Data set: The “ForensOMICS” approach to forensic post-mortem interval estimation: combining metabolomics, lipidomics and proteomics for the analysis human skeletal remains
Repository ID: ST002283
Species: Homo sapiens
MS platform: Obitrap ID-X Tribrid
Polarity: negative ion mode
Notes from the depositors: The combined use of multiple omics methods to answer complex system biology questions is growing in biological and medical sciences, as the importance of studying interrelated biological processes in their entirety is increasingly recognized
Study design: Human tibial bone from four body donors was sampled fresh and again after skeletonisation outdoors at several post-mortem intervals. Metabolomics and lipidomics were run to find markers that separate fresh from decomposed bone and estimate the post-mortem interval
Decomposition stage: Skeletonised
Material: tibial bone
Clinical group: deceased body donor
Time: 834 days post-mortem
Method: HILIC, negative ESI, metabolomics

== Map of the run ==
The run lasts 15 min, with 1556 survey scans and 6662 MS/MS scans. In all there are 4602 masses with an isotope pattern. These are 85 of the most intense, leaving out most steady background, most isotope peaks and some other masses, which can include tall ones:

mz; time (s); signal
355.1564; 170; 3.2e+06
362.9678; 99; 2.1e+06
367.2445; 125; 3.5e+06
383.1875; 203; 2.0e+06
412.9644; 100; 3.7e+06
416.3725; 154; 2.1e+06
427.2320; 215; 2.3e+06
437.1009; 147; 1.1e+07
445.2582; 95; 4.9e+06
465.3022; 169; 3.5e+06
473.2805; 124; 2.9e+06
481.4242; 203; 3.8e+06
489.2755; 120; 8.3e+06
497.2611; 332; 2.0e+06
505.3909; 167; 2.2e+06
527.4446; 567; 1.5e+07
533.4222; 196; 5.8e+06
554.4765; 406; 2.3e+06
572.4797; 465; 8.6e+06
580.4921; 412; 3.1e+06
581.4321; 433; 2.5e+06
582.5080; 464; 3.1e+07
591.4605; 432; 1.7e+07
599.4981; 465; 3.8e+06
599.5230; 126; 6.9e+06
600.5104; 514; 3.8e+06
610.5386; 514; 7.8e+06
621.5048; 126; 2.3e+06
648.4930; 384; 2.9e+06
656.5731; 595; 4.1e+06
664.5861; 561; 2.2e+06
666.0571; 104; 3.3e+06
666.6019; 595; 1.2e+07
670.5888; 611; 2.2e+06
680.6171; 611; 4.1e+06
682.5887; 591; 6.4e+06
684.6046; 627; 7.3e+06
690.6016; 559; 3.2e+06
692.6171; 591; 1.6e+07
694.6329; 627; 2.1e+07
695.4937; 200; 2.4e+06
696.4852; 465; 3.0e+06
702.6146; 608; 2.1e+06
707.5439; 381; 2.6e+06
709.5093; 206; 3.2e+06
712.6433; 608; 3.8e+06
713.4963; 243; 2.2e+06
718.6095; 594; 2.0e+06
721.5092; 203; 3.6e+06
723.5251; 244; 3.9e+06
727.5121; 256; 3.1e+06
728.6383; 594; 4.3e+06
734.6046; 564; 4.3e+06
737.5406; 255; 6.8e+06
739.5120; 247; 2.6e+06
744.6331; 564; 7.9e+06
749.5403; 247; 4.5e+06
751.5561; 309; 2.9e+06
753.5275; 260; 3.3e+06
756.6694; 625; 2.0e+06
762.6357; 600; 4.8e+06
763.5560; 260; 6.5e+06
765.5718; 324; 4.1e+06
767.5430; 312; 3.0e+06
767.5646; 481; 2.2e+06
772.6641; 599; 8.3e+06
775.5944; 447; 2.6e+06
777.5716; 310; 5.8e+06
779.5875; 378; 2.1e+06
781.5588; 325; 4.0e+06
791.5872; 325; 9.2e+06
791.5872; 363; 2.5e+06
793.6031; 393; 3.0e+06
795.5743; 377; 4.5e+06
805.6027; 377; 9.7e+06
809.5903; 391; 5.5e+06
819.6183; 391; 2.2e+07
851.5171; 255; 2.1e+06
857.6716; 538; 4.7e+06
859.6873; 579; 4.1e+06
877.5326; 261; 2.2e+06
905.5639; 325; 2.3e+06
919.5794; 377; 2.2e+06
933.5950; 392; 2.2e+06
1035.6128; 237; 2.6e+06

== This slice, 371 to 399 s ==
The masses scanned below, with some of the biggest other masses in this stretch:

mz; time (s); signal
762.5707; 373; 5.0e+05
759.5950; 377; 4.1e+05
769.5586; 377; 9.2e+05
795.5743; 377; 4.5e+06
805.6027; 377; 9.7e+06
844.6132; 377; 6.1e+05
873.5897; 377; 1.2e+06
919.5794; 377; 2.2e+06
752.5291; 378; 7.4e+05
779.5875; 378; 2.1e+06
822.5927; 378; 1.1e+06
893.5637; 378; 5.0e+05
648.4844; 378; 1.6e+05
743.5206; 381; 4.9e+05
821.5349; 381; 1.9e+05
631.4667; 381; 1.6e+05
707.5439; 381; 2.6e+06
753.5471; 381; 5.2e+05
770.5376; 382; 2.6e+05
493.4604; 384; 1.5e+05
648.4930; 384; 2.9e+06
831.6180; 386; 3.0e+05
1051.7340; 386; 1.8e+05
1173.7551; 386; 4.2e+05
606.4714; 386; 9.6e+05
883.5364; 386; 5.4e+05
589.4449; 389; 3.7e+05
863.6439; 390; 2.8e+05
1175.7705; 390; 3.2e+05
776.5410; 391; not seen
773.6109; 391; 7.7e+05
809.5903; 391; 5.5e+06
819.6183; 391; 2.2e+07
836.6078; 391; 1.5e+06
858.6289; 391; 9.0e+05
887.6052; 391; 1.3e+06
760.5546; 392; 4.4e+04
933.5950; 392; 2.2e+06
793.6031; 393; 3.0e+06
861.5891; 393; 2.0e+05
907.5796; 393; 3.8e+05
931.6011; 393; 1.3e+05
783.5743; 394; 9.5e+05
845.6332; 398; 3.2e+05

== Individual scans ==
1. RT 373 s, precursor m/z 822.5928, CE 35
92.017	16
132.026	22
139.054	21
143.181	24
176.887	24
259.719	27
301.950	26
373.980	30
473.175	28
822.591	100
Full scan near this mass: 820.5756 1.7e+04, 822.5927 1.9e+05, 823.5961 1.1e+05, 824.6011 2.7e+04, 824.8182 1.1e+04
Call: Tentative composition C43H84NO13-. This ion alone may not settle the call.

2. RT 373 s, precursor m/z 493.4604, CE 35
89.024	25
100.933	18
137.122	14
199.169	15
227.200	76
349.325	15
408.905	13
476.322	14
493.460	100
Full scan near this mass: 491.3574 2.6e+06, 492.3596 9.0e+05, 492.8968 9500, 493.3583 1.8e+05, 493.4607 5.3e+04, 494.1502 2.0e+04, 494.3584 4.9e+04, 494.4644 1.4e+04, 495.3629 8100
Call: Ion C32H61O3-, likely [M-H]- of C32H62O3; structure open. A better scan would help confirm this. The spectrum may be mixed.
Fragment ions:
m/z 89.024 C3H5O3-
m/z 199.169 C12H23O2-
m/z 227.200 C14H27O2-
m/z 493.460 C32H61O3- precursor
Structure candidates for C32H62O3 [M-H]-, most likely first:
14-hydroxytetradecyl (Z)-octadec-9-enoate, CCCCCCCCC=CCCCCCCCC(=O)OCCCCCCCCCCCCCCO (19%)
none of these (81%)

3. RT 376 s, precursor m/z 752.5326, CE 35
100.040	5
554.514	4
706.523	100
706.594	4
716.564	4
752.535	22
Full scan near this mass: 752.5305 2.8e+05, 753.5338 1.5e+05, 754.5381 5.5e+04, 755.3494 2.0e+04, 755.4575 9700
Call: Tentative composition C42H74NO10-. A better scan would help confirm this.
Fragment ions:
m/z 100.040 C4H6NO2-
m/z 706.523 C41H72NO8- (CH2O2 lost)
m/z 752.535 C42H74NO10- precursor

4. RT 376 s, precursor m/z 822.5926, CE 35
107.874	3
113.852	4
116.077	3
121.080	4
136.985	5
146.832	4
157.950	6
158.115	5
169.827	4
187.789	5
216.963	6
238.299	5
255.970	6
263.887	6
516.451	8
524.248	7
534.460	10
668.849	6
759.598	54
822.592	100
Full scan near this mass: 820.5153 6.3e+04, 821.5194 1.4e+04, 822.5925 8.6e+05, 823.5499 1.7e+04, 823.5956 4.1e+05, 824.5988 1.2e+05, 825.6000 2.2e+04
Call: Tentative composition C43H84NO13-. This ion alone may not settle the call.

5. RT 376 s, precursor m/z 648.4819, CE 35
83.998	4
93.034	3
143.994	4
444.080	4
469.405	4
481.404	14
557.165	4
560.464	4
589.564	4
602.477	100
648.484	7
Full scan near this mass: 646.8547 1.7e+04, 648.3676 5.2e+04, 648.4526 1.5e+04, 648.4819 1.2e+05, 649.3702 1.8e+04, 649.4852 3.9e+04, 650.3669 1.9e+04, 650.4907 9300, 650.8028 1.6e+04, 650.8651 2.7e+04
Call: Losses from the precursor: CH2O2 to 602.477. Formula candidates: C38H66NO7- 0.86. Assuming C38H66NO7-: assigned product ions: 602.477 C37H64NO5-, 560.464 C35H62NO4-, 481.404 C33H53O2-, 469.405 C32H53O2-. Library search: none.

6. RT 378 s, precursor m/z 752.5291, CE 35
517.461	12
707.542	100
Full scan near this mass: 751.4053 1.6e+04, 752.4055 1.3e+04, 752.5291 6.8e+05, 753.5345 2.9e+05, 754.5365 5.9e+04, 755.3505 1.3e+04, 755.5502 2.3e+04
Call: Ion formula C42H74NO10-; adduct and structure open. A better scan would help confirm this. Some main peaks are unassigned, so the spectrum may be mixed.

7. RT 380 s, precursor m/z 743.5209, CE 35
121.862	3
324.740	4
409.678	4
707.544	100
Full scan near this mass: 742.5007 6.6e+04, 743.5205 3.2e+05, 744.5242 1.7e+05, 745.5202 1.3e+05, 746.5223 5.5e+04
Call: Tentative composition C42H76ClO8-.
Fragment ions:
m/z 707.544 C42H75O8- (HCl lost)

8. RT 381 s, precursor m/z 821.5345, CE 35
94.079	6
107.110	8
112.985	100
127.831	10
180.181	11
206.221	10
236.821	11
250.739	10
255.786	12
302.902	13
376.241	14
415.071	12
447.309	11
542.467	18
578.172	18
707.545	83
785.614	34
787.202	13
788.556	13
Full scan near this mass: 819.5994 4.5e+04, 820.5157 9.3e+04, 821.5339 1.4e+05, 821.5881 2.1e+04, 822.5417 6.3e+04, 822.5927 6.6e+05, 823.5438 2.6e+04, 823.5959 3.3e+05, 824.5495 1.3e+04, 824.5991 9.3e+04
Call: Comes out with scan 7, and together they fit one molecule, C42H76O8, as [M+Cl]- there and [M+CF3COO]- here. So this ion is probably C44H76F3O10-.

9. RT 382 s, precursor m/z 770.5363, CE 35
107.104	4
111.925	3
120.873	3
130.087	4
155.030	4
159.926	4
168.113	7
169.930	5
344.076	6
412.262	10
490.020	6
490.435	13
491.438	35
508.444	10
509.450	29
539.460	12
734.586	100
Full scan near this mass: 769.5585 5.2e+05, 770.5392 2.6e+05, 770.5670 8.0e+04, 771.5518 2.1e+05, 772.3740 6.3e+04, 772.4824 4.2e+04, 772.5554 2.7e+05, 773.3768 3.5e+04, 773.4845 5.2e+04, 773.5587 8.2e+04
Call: Elutes with scan 7, and together they fit one molecule, C42H76O8, as [M+Cl]- there and [M+NO3]- here. That would make the ion C42H76NO11-.

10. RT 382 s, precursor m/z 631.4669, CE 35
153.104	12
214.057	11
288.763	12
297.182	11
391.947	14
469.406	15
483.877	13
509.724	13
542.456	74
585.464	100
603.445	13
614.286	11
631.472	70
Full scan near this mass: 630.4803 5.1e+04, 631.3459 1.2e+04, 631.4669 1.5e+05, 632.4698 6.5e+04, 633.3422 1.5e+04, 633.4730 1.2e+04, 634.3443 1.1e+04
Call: Losses from the precursor: CH2O2 to 585.464. Formula candidates: C37H63N2O6- 0.59. Assuming C37H63N2O6-: fragments: 585.464 C36H61N2O4-, 542.456 C35H60NO3-, 469.406 C32H53O2-, 153.104 C8H13N2O-. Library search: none.

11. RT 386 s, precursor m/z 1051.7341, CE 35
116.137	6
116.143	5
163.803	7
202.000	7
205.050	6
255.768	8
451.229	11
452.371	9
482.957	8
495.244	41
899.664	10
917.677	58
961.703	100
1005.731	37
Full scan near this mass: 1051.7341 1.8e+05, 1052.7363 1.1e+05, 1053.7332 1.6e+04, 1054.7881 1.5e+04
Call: Losses from the precursor: CH2O2 to 1005.731. No confident formula. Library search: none.

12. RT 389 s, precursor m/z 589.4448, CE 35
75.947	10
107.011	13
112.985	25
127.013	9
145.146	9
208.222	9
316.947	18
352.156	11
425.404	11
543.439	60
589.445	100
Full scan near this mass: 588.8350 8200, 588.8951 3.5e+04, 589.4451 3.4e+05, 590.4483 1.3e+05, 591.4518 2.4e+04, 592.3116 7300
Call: Tentative composition C36H61O6-. A better scan would help confirm this.

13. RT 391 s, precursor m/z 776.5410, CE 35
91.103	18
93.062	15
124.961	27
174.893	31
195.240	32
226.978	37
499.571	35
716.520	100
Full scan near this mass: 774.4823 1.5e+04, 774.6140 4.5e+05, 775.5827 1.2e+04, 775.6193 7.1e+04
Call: A weak lead: PE 34:1, C39H76NO8P, [M+CH3COO]-.

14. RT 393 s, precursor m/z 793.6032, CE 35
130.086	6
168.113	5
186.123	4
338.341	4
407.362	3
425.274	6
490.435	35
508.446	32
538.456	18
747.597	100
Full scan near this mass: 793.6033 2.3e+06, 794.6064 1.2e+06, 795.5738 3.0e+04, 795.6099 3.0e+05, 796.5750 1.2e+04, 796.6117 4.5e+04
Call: Tentative composition C42H86N2O9P-. A better scan would help confirm this.
Fragment ions:
m/z 130.086 C6H12NO2-
m/z 338.341 C22H44NO-
m/z 490.435 C28H61NO3P-
m/z 508.446 C28H63NO4P-
m/z 538.456 C29H65NO5P-
m/z 747.597 C41H84N2O7P- (CH2O2 lost)

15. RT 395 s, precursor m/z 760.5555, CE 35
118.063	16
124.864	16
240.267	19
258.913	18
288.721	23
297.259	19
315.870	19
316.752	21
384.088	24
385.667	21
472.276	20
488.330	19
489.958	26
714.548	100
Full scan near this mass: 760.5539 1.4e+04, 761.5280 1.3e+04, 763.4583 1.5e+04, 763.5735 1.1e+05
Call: Ion formula C41H78NO11-; adduct and structure open. Likely class: Sphingolipids. A better scan would help confirm this.
Fragment ions:
m/z 240.267 C16H34N-
m/z 297.259 C22H33-
m/z 472.276 C20H42NO11-
m/z 714.548 C40H76NO9- (CH2O2 lost)

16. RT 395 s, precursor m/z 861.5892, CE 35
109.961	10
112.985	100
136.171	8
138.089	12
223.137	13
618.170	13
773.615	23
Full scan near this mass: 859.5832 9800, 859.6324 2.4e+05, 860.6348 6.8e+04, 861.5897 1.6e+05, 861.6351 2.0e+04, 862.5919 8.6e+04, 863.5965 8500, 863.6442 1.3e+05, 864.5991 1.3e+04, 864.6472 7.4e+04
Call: Appears at about the same time as scan 14, and together they fit one molecule, C41H85N2O7P, as [M+HCOO]- there and [M+HCOO+HCOONa]- here. So this ion is probably C43H87N2NaO11P-.
Fragment ions:
m/z 112.985 C2H2NaO4-
m/z 138.089 C6H13NNaO-

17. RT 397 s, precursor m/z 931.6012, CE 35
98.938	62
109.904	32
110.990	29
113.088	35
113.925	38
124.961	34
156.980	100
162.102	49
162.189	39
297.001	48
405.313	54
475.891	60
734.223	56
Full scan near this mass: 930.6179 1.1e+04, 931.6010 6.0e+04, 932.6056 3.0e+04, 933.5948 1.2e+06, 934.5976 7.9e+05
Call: Tentative composition C51H86F3O11-. This ion alone may not settle the call. Some main peaks are unassigned, so the spectrum may be mixed.

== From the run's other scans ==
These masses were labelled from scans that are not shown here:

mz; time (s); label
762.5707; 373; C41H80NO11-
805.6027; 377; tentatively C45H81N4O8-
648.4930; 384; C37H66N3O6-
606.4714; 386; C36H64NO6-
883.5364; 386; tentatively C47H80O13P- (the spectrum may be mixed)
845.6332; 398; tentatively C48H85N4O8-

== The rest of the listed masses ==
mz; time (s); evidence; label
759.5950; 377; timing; probably [M-H]- of the molecule that gives 805.6027 (tentatively C44H80N4O6)
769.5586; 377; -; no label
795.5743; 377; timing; probably [M+Cl]- of the molecule that gives 805.6027 (tentatively C44H80N4O6)
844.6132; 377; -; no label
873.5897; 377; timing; probably [M+HCOO+HCOONa]- of the molecule that gives 805.6027 (tentatively C44H80N4O6)
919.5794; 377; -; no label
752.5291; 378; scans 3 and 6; tentatively C42H74NO10-
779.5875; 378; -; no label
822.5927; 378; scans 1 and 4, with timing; tentatively C43H84NO13-, though it may just be [M+NO3]- of the molecule that gives 805.6027 (tentatively C44H80N4O6)
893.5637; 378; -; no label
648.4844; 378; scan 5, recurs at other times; no label (perhaps background, or a peak's tail)
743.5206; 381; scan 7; tentatively C42H76ClO8-, which with 707.5439, 753.5471, 770.5376 and 821.5349 fits [M+Cl]- of C42H76O8
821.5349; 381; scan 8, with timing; probably [M+CF3COO]- of the molecule that gives 743.5206 (tentatively C42H76O8)
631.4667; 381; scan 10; no label
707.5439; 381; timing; probably [M-H]- of the molecule that gives 743.5206 (tentatively C42H76O8)
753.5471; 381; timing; probably [M+HCOO]- of the molecule that gives 743.5206 (tentatively C42H76O8)
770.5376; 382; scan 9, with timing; probably [M+NO3]- of the molecule that gives 743.5206 (tentatively C42H76O8)
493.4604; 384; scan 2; probably C32H62O3 [M-H]- (the spectrum may be mixed)
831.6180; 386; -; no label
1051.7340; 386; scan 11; no label
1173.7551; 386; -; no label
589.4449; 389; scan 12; tentatively C36H61O6-
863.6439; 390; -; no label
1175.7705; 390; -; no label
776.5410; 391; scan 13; tentatively PE 34:1, C39H76NO8P [M+CH3COO]- (not in the survey scan, so doubtful)
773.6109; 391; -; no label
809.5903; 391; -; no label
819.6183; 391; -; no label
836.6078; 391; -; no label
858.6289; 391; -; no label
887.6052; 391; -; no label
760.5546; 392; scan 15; probably C41H78NO11-
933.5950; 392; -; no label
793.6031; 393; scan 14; tentatively C42H86N2O9P-, which with 783.5743 and 861.5891 fits [M+HCOO]- of C41H85N2O7P
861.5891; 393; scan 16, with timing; probably [M+HCOO+HCOONa]- of the molecule that gives 793.6031 (tentatively C41H85N2O7P)
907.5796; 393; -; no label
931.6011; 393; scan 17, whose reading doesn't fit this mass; no label
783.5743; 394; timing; probably [M+Cl]- of the molecule that gives 793.6031 (tentatively C41H85N2O7P)

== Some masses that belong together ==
- At 377 s, 4 masses probably come from one molecule, C44H80N4O6: 805.6027 [M+HCOO]-, 759.5950 [M-H]-, 795.5743 [M+Cl]- and 873.5897 [M+HCOO+HCOONa]-.
- At 381 s, 5 masses probably come from one molecule, C42H76O8: 743.5206 [M+Cl]-, 707.5439 [M-H]-, 753.5471 [M+HCOO]-, 770.5376 [M+NO3]- and 821.5349 [M+CF3COO]-.
- At 393 s, 3 masses probably come from one molecule, C41H85N2O7P: 793.6031 [M+HCOO]-, 783.5743 [M+Cl]- and 861.5891 [M+HCOO+HCOONa]-.